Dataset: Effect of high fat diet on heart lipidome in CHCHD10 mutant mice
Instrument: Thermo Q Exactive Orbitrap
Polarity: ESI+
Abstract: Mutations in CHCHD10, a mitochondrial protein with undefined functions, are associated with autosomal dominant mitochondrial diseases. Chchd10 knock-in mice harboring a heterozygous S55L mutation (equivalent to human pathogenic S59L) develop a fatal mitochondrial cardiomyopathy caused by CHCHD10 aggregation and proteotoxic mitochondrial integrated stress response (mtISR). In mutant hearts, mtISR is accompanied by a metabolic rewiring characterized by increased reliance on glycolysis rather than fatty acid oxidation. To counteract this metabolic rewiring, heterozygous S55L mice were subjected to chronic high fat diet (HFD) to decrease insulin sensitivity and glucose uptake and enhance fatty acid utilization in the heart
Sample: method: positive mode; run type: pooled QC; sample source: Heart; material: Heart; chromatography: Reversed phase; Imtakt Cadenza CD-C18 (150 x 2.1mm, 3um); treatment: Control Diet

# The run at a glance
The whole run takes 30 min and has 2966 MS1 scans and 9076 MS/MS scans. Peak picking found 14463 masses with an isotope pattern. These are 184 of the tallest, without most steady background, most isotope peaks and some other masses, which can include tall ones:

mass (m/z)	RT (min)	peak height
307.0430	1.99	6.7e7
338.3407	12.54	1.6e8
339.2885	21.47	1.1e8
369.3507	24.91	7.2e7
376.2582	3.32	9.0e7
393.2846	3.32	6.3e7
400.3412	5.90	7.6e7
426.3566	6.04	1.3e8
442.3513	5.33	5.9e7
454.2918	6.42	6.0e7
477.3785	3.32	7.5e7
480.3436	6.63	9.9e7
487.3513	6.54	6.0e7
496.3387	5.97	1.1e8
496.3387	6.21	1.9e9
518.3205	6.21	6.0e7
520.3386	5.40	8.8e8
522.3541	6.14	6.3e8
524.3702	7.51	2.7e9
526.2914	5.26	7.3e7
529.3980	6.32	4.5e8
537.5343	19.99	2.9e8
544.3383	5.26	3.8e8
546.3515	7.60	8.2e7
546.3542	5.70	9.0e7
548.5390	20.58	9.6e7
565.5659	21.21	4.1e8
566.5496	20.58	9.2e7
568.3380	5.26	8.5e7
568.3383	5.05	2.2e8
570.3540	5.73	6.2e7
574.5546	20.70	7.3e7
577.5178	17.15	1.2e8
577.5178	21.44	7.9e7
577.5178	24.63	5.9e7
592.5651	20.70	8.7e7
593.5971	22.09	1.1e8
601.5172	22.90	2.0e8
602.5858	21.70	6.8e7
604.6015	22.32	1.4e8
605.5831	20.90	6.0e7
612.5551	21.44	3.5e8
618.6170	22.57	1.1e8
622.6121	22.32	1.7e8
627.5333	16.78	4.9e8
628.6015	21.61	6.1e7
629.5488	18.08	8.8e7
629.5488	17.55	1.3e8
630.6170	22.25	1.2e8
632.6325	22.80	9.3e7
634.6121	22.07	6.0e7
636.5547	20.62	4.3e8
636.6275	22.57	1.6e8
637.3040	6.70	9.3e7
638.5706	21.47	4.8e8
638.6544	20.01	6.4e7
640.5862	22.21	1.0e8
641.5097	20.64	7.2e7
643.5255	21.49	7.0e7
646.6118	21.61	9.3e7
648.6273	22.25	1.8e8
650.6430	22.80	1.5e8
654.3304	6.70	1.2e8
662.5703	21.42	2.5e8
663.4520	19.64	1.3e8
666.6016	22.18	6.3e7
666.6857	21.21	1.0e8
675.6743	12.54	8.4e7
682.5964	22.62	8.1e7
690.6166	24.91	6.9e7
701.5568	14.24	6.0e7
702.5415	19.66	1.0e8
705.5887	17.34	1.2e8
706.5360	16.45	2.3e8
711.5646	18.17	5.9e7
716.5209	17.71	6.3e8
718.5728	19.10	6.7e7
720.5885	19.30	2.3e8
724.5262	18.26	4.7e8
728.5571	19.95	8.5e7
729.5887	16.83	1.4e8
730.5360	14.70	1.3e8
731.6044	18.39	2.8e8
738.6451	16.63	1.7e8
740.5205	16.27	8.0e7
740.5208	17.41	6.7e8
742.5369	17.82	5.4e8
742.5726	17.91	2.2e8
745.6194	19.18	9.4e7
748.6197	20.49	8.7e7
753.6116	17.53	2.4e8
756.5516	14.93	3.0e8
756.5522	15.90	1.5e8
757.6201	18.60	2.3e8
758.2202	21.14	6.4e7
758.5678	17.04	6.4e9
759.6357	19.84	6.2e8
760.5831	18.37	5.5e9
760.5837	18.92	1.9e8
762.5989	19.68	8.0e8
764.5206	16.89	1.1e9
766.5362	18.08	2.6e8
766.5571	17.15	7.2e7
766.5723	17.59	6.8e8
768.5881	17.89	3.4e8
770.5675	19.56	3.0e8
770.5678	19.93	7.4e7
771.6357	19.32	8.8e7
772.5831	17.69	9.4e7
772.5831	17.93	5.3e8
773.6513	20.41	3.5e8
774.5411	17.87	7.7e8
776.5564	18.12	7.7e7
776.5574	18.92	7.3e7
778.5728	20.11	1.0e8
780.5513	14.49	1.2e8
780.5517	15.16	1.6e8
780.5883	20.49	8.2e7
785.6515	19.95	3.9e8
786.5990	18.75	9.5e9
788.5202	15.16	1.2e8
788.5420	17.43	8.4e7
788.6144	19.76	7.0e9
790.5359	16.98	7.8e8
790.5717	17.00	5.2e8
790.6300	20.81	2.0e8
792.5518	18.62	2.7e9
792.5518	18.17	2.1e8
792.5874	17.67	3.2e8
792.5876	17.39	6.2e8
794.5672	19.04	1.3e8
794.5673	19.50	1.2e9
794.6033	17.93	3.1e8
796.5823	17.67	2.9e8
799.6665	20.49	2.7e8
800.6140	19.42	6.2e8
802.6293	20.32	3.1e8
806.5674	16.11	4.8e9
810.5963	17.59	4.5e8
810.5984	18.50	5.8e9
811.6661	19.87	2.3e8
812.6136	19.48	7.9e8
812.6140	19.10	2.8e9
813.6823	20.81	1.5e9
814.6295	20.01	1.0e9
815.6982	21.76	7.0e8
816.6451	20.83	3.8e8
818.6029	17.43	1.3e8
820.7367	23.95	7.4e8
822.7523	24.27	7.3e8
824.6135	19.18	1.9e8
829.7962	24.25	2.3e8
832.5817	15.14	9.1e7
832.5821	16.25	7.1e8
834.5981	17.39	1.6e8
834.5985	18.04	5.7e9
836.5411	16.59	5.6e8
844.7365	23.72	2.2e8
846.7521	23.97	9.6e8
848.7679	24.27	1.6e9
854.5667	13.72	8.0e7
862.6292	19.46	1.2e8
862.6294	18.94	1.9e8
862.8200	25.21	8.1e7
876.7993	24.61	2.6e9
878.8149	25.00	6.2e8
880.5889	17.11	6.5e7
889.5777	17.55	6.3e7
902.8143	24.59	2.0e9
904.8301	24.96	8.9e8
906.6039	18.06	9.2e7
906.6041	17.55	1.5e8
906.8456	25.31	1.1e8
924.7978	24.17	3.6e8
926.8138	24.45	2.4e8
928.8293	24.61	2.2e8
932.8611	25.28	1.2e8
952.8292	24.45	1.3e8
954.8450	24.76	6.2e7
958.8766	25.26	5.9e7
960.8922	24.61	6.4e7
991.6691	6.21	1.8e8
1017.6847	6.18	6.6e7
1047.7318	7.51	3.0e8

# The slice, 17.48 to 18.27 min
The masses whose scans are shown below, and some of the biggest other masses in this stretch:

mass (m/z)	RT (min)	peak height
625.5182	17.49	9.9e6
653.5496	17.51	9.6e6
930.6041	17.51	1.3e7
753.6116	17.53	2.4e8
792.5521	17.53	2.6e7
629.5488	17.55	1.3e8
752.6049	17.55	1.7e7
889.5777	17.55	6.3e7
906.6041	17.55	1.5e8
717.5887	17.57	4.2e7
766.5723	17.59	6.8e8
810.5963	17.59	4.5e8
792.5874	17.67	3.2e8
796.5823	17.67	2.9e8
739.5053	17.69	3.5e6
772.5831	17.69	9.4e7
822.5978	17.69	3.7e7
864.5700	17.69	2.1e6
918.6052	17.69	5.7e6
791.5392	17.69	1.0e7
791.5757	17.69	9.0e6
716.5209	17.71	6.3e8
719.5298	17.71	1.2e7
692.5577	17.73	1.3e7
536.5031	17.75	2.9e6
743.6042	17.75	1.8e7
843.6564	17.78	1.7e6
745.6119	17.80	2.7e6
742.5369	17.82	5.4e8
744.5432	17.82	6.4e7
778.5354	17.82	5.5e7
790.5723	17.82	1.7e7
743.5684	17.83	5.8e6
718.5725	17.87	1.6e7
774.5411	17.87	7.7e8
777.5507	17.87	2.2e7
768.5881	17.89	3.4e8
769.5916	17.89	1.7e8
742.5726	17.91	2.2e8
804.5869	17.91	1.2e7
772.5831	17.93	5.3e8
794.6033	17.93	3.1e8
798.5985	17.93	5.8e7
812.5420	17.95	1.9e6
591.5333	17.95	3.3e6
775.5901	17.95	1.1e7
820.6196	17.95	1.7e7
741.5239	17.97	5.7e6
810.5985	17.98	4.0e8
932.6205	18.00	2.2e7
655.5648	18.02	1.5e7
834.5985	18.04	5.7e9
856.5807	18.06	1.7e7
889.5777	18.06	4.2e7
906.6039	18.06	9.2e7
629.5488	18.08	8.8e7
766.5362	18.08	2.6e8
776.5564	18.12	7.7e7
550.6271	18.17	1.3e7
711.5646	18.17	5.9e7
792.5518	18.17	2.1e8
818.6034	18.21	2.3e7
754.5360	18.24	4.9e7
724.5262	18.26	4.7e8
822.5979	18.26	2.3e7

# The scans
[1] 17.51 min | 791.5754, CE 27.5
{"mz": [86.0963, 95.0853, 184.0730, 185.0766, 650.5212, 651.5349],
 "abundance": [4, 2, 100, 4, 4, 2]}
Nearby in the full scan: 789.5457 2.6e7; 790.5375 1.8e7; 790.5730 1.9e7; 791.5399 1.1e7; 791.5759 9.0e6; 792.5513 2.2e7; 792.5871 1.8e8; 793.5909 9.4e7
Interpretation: Probably PC O-38:7, C46H80NO7P, as [M+H]+. The selected precursor is its M+1 isotope peak. The spectrum may be mixed.

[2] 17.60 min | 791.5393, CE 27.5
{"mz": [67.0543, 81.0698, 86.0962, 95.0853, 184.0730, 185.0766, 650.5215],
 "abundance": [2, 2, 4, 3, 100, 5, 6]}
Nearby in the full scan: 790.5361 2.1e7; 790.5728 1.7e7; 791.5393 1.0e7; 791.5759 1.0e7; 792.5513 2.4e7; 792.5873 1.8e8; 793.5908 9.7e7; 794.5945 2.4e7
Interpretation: The ion is C45H77NO8P+. Class: Glycerophospholipids. The selected precursor is its M+1 isotope peak. The spectrum may be mixed.

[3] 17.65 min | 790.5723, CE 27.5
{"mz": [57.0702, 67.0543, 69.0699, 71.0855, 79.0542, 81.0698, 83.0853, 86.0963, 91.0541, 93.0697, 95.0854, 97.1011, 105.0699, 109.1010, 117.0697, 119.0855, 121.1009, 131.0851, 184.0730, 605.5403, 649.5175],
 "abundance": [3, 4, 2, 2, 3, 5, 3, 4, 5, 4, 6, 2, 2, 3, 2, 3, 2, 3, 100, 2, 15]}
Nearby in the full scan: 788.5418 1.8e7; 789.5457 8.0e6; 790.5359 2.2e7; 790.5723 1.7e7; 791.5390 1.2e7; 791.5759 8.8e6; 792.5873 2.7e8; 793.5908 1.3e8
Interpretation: Probably PC O-38:7, C46H80NO7P, as [M+H]+. The spectrum may be mixed.
Peak assignments:
- 67.0543: C5H7+
- 81.0698: C6H9+
- 86.0963: C5H12N+
- 91.0541: C7H7+
- 93.0697: C7H9+
- 95.0854: C7H11+

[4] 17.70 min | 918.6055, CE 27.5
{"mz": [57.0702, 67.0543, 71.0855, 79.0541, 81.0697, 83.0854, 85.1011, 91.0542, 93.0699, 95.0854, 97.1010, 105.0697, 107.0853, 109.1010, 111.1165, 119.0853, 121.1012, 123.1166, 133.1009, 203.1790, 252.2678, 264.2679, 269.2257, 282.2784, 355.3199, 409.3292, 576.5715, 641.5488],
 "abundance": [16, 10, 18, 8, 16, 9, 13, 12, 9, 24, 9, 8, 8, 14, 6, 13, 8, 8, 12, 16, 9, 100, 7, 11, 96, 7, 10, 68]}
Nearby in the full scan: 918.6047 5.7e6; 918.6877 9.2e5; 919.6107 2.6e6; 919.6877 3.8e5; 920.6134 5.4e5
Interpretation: Precursor ion composition C48H89NO13P+; no structure assigned.
Peak assignments:
- 57.0702: C4H9+
- 67.0543: C5H7+
- 71.0855: C5H11+
- 79.0541: C6H7+
- 81.0697: C6H9+
- 83.0854: C6H11+
- 85.1011: C6H13+
- 91.0542: C7H7+
- 93.0699: C7H9+
- 95.0854: C7H11+
- 97.1010: C7H13+
- 105.0697: C8H9+
- 107.0853: C8H11+
- 109.1010: C8H13+
- 111.1165: C8H15+
- 119.0853: C9H11+
- 121.1012: C9H13+
- 123.1166: C9H15+
- 133.1009: C10H13+
- 203.1790: C15H23+
- 252.2678: C17H34N+
- 264.2679: C18H34N+
- 269.2257: C20H29+
- 282.2784: C18H36NO+
- 355.3199: C22H43O3+
- 409.3292: C25H45O4+
- 576.5715: C38H74NO2+
- 641.5488: C42H73O4+

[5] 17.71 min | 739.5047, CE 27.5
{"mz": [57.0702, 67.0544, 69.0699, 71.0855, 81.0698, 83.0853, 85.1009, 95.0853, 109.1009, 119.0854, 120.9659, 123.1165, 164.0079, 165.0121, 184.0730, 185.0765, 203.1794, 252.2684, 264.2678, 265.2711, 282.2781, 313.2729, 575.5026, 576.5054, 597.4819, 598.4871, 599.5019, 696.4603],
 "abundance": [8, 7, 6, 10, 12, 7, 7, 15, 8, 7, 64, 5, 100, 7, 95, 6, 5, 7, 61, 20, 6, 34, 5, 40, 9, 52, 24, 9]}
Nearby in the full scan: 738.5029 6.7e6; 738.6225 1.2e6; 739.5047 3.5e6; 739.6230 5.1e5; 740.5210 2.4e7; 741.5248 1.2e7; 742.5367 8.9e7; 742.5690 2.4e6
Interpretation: Neutral losses: C2H8NO4P to 598.4871. Low-mass fragments fit 119.0854 C9H11+, 109.1009 C8H13+, 95.0853 C7H11+, 85.1009 C6H13+, 83.0853 C6H11+, 81.0698 C6H9+, 71.0855 C5H11+, 69.0699 C5H9+, 67.0544 C5H7+, 57.0702 C4H9+.

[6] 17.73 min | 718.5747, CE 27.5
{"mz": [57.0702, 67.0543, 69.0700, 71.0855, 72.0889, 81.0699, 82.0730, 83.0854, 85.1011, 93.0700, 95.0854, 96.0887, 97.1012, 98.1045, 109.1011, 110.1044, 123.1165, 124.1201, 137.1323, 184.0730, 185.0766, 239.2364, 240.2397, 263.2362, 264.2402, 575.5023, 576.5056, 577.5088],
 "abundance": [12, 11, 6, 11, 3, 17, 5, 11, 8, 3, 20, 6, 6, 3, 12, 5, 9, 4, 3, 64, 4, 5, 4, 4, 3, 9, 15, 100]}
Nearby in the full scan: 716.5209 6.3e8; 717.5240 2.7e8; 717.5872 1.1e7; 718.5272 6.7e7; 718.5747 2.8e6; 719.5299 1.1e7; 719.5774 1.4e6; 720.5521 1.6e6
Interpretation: Ion formula probably C40H81NO7P+. Class: Glycerophospholipids. The spectrum may be mixed.
Peak assignments:
- 57.0702: C4H9+
- 67.0543: C5H7+
- 69.0700: C5H9+
- 71.0855: C5H11+
- 81.0699: C6H9+
- 83.0854: C6H11+
- 85.1011: C6H13+
- 95.0854: C7H11+
- 97.1012: C7H13+
- 109.1011: C8H13+
- 123.1165: C9H15+
- 239.2364: C16H31O+
- 263.2362: C18H31O+
- 575.5023: C37H67O4+

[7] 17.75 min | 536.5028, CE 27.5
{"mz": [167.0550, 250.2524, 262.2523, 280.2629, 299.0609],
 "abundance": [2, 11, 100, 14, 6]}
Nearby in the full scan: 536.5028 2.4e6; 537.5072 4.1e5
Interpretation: Tentatively the lipid Cer 34:2;O2 (C34H65NO3, [M+H]+).
Peak assignments:
- 250.2524: C17H32N+
- 262.2523: C18H32N+
- 280.2629: C18H34NO+

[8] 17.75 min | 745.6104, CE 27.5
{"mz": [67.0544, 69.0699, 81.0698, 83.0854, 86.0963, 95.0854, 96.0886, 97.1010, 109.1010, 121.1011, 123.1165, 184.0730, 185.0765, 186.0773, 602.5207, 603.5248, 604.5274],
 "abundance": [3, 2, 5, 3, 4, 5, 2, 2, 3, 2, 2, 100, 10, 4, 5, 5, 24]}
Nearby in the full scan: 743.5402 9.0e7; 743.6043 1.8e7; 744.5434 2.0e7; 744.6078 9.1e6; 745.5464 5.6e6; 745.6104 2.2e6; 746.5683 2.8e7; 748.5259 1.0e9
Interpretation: Tentatively the lipid SM 37:2;O2 (C42H83N2O6P, [M+H]+). The selected precursor is its M+2 isotope peak. The spectrum may be mixed.

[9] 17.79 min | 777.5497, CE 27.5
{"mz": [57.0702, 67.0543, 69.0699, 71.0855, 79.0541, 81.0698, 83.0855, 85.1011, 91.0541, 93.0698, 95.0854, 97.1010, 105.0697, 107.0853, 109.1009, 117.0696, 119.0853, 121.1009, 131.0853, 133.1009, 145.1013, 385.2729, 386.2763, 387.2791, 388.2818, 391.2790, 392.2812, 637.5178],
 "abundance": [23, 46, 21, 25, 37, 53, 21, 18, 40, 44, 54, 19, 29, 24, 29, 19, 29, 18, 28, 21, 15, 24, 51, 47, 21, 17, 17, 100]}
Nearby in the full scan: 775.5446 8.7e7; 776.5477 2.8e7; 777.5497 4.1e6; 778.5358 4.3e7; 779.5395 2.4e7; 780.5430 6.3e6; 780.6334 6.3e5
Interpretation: Low-mass fragments fit 145.1013 C11H13+, 133.1009 C10H13+, 131.0853 C10H11+, 121.1009 C9H13+, 119.0853 C9H11+, 117.0696 C9H9+, 109.1009 C8H13+, 107.0853 C8H11+, 105.0697 C8H9+, 97.1010 C7H13+, 95.0854 C7H11+, 93.0698 C7H9+, 91.0541 C7H7+, 85.1011 C6H13+, 83.0855 C6H11+, 81.0698 C6H9+, 79.0541 C6H7+, 71.0855 C5H11+, 69.0699 C5H9+, 67.0543 C5H7+, 57.0702 C4H9+. Commonly read as 91.0541 (benzyl or tropylium), though other structures fit.

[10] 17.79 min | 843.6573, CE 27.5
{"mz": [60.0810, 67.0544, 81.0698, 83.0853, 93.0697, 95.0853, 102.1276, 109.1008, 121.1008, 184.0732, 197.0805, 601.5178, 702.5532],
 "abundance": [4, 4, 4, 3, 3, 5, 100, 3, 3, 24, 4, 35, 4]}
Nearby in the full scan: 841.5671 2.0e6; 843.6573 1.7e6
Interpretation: Low-mass fragments fit 102.1276 C6H16N+, 95.0853 C7H11+.

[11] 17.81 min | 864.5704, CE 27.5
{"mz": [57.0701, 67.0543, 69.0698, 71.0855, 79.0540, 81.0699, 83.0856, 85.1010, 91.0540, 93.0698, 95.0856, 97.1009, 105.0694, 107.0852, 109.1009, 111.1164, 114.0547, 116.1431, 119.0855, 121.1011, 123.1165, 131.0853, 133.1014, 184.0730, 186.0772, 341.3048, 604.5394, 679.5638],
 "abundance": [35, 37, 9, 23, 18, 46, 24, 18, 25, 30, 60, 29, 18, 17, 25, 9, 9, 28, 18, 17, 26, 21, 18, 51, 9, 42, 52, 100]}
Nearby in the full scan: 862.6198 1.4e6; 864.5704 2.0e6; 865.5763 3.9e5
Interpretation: PS 42:6, C48H82NO10P, [M+H]+; phosphatidylserine by its class-specific fragments.
Peak assignments:
- 57.0701: C4H9+
- 67.0543: C5H7+
- 69.0698: C5H9+
- 71.0855: C5H11+
- 79.0540: C6H7+
- 81.0699: C6H9+
- 83.0856: C6H11+
- 85.1010: C6H13+
- 91.0540: C7H7+
- 93.0698: C7H9+
- 95.0856: C7H11+
- 97.1009: C7H13+
- 105.0694: C8H9+
- 107.0852: C8H11+
- 109.1009: C8H13+
- 111.1164: C8H15+
- 114.0547: C5H8NO2+
- 116.1431: C7H18N+
- 119.0855: C9H11+
- 121.1011: C9H13+
- 123.1165: C9H15+
- 131.0853: C10H11+
- 133.1014: C10H13+
- 341.3048: C21H41O3+
- 604.5394: C39H72O4+•

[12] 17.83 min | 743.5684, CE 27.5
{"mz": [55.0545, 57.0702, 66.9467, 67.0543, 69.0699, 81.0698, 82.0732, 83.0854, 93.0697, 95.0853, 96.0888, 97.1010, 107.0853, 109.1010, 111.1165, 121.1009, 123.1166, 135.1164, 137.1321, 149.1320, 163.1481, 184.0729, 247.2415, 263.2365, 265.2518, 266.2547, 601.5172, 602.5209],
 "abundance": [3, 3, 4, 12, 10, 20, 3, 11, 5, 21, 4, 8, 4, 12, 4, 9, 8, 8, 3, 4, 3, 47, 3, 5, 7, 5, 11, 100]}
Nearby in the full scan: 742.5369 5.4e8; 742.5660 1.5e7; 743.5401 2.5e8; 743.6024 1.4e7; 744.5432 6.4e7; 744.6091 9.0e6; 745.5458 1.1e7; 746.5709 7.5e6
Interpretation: Ranked ion formulas (unconfirmed): C41H80N2O7P+ 0.75. If right, neutral C41H79N2O7P, [M+H]+. Assuming C41H80N2O7P+: assigned ions: 601.5172 C39H69O4+, 265.2518 C18H33O+, 263.2365 C18H31O+, 149.1320 C11H17+, 135.1164 C10H15+, 123.1166 C9H15+, 121.1009 C9H13+, 109.1010 C8H13+, 107.0853 C8H11+, 97.1010 C7H13+, 95.0853 C7H11+, 93.0697 C7H9+, 83.0854 C6H11+, 81.0698 C6H9+, 69.0699 C5H9+, 67.0543 C5H7+. The spectrum may be mixed.

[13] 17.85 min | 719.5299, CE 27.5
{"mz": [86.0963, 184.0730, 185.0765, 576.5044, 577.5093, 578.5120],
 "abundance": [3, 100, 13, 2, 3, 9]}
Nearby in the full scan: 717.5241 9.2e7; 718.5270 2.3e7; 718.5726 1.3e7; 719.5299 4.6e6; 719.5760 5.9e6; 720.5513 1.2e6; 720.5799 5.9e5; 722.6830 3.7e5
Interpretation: Ranked ion formulas (unconfirmed): C38H76N2O8P+ 0.28. The spectrum may be mixed.

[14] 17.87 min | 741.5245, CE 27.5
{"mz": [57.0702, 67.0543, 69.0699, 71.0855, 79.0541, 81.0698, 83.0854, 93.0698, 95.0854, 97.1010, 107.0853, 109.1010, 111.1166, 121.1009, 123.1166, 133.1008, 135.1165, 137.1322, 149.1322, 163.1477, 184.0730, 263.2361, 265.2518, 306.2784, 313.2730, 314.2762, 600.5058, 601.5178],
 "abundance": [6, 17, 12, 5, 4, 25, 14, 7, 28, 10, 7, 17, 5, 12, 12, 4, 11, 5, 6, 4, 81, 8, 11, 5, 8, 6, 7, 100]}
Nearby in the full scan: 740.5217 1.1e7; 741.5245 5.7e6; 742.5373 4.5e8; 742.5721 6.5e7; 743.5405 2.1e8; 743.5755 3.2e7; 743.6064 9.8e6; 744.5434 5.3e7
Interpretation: The ion is C41H75NO8P+. Class: Glycerophospholipids. The selected precursor is its M+1 isotope peak.

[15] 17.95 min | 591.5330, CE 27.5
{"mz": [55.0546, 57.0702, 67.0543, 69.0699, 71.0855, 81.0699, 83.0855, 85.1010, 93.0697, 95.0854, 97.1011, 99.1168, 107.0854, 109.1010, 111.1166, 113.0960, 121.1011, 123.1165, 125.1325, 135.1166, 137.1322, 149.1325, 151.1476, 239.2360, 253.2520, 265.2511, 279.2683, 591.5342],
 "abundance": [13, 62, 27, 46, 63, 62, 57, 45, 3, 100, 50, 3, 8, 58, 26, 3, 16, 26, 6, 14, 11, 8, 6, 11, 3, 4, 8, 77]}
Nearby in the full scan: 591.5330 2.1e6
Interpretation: Likely formula C38H72O5 ([M+H-H2O]+, ion C38H71O4+). Class: Glycerolipids.
Peak assignments:
- 55.0546: C4H7+
- 57.0702: C4H9+
- 67.0543: C5H7+
- 69.0699: C5H9+
- 71.0855: C5H11+
- 81.0699: C6H9+
- 83.0855: C6H11+
- 85.1010: C6H13+
- 95.0854: C7H11+
- 97.1011: C7H13+
- 107.0854: C8H11+
- 109.1010: C8H13+
- 111.1166: C8H15+
- 121.1011: C9H13+
- 123.1165: C9H15+
- 125.1325: C9H17+
- 135.1166: C10H15+
- 137.1322: C10H17+
- 149.1325: C11H17+
- 151.1476: C11H19+
- 239.2360: C16H31O+
- 279.2683: C19H35O+
- 591.5342: precursor

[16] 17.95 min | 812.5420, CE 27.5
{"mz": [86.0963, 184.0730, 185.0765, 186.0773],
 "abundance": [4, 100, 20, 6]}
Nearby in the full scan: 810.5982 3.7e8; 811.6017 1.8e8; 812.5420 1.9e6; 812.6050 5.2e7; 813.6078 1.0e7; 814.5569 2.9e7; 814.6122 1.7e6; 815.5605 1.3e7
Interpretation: Ion formula probably C44H79NO10P+. Class: Glycerophospholipids. The spectrum may be mixed.

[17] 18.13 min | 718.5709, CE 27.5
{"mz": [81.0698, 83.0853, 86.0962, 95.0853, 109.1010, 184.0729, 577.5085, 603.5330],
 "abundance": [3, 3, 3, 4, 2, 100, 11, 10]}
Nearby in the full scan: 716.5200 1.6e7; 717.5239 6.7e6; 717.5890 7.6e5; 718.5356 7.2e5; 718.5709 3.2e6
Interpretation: Level 3: PC O-32:1 | C40H80NO7P | [M+H]+. Sum composition; the individual chains are not resolved.
Peak assignments:
- 95.0853: C7H11+
- 603.5330: C39H71O4+

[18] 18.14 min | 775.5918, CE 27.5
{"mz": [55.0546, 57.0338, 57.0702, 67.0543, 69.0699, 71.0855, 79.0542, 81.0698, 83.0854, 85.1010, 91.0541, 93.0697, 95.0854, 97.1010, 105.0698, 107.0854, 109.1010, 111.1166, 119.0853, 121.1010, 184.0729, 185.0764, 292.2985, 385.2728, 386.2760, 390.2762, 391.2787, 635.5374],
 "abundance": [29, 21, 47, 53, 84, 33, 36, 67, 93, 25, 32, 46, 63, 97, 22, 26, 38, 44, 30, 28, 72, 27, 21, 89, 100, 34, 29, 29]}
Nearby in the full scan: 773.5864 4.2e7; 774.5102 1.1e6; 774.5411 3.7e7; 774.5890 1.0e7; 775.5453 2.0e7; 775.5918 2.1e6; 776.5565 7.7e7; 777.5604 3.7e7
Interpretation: Low-mass fragments fit 121.1010 C9H13+, 119.0853 C9H11+, 111.1166 C8H15+, 109.1010 C8H13+, 107.0854 C8H11+, 105.0698 C8H9+, 97.1010 C7H13+, 95.0854 C7H11+, 93.0697 C7H9+, 91.0541 C7H7+, 85.1010 C6H13+, 83.0854 C6H11+, 81.0698 C6H9+, 79.0542 C6H7+, 71.0855 C5H11+, 69.0699 C5H9+, 67.0543 C5H7+, 57.0702 C4H9+, 57.0338 C3H5O+, 55.0546 C4H7+. Commonly read as 91.0541 (benzyl or tropylium), though other structures fit. The spectrum may be mixed.

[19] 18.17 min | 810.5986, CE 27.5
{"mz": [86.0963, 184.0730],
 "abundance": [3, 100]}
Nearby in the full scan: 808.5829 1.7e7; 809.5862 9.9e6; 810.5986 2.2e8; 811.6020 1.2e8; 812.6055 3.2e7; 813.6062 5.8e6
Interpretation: Likely formula C46H84NO8P ([M+H]+, ion C46H85NO8P+).

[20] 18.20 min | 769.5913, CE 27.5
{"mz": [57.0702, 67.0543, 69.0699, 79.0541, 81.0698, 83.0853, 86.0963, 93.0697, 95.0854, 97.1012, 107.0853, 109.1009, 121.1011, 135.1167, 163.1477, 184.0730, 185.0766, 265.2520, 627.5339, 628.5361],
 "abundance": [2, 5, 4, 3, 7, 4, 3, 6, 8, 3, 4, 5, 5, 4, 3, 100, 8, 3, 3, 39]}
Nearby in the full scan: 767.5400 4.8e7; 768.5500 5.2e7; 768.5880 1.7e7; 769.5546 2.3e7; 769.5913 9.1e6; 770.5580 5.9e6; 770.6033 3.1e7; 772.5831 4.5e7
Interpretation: Probably LPC 36:4, C44H82NO7P, as [M+H]+. The selected precursor is its M+1 isotope peak. The spectrum may be mixed.

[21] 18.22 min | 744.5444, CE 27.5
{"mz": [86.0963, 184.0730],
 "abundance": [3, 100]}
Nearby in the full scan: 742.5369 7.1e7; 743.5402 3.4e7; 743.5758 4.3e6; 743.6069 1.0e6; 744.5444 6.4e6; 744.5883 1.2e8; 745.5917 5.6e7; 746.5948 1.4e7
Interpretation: Ranked ion formulas (unconfirmed): C41H80NO6P2+ 0.64. The spectrum may be mixed.

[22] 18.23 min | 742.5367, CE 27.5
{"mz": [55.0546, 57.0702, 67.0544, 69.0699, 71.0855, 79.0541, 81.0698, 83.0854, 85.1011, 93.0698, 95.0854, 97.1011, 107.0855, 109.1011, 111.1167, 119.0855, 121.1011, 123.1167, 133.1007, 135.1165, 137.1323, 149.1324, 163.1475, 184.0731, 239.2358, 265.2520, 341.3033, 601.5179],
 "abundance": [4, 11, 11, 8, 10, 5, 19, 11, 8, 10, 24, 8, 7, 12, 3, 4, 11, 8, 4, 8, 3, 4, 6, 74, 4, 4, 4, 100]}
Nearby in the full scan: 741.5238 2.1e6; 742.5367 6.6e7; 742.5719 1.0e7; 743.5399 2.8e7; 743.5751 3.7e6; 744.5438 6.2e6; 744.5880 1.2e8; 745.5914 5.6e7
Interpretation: The ion is C41H77NO8P+.
Peak assignments:
- 57.0702: C4H9+
- 67.0544: C5H7+
- 69.0699: C5H9+
- 71.0855: C5H11+
- 79.0541: C6H7+
- 81.0698: C6H9+
- 83.0854: C6H11+
- 85.1011: C6H13+
- 93.0698: C7H9+
- 95.0854: C7H11+
- 97.1011: C7H13+
- 107.0855: C8H11+
- 109.1011: C8H13+
- 121.1011: C9H13+
- 123.1167: C9H15+
- 135.1165: C10H15+
- 149.1324: C11H17+
- 163.1475: C12H19+
- 341.3033: C21H41O3+
- 601.5179: C39H69O4+ (C2H8NO4P lost)

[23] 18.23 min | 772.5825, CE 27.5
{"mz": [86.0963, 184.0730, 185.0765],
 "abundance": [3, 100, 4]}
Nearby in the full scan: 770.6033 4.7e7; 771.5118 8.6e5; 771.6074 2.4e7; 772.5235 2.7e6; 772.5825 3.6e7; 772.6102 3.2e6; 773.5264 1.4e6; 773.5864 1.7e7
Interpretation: The ion is C43H83NO8P+. Class: Glycerophospholipids.

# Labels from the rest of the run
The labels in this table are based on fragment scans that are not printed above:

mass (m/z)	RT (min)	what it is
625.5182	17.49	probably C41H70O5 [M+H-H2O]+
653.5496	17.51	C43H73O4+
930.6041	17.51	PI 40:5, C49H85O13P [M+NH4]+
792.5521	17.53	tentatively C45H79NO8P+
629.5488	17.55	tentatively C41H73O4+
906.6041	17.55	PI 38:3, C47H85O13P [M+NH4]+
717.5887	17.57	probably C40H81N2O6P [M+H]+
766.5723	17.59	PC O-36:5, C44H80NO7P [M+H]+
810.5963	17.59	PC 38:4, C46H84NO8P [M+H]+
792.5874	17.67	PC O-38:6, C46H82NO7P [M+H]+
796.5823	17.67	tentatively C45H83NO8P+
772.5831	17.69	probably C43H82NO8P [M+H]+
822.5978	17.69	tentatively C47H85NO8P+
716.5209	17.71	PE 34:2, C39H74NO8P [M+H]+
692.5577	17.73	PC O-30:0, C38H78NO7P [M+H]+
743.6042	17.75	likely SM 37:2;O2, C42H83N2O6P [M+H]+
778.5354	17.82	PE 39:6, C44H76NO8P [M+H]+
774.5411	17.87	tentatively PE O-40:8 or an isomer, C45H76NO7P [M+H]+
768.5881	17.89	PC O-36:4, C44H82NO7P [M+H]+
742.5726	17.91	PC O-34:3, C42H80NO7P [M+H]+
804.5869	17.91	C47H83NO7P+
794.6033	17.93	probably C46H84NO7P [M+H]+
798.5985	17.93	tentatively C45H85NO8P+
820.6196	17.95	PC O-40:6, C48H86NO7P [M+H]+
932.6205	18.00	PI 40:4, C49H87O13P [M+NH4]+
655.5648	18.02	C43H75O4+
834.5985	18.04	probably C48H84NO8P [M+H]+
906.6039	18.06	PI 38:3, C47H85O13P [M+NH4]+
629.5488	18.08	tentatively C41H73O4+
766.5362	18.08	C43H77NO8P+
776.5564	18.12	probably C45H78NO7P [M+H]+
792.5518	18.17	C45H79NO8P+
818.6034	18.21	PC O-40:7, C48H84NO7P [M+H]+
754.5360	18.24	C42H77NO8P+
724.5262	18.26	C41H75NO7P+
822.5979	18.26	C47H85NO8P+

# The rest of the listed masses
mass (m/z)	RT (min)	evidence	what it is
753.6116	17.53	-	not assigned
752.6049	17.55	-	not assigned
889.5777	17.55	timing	probably [M+H]+ of the molecule that gives 906.6041 (PI 38:3)
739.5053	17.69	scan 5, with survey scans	probably an isotope peak of 738.5034
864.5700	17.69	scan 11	PS 42:6, C48H82NO10P [M+H]+
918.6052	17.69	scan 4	C48H89NO13P+
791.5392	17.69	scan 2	perhaps an isotope peak of C45H77NO8P+
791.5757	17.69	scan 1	perhaps an isotope peak of C46H81NO7P+
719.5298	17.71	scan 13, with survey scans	probably an isotope peak of 716.5209
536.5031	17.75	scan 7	tentatively Cer 34:2;O2, C34H65NO3 [M+H]+
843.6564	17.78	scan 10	not assigned
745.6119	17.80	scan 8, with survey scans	probably an isotope peak of 743.6042
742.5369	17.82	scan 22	C41H77NO8P+
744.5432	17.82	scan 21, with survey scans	probably an isotope peak of 742.5369
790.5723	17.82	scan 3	likely PC O-38:7, C46H80NO7P [M+H]+ (the spectrum may be mixed)
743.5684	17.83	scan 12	not assigned
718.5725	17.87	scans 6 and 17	PC O-32:1, C40H80NO7P [M+H]+
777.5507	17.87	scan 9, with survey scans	probably an isotope peak of 774.5411
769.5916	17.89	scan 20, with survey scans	probably an isotope peak of 768.5881
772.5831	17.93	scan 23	C43H83NO8P+
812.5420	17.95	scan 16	tentatively C44H79NO10P+ (the spectrum may be mixed)
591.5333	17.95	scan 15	probably C38H72O5 [M+H-H2O]+
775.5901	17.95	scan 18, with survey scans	probably an isotope peak of 772.5831
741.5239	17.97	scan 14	perhaps an isotope peak of C41H75NO8P+
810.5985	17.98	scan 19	probably C46H84NO8P [M+H]+
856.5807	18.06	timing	probably [M+Na]+ of the molecule that gives 834.5985 (C48H84NO8P)
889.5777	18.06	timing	probably [M+H]+ of the molecule that gives 906.6039 (PI 38:3)
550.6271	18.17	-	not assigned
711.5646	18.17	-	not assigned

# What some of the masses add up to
- At 17.55 min, 2 masses probably come from one molecule, PI 38:3 (C47H85O13P): 906.6041 [M+NH4]+ and 889.5777 [M+H]+.
- At 18.04 min, 2 masses probably come from one molecule, C48H84NO8P: 834.5985 [M+H]+ and 856.5807 [M+Na]+.
- At 18.06 min, 2 masses probably come from one molecule, PI 38:3 (C47H85O13P): 906.6039 [M+NH4]+ and 889.5777 [M+H]+.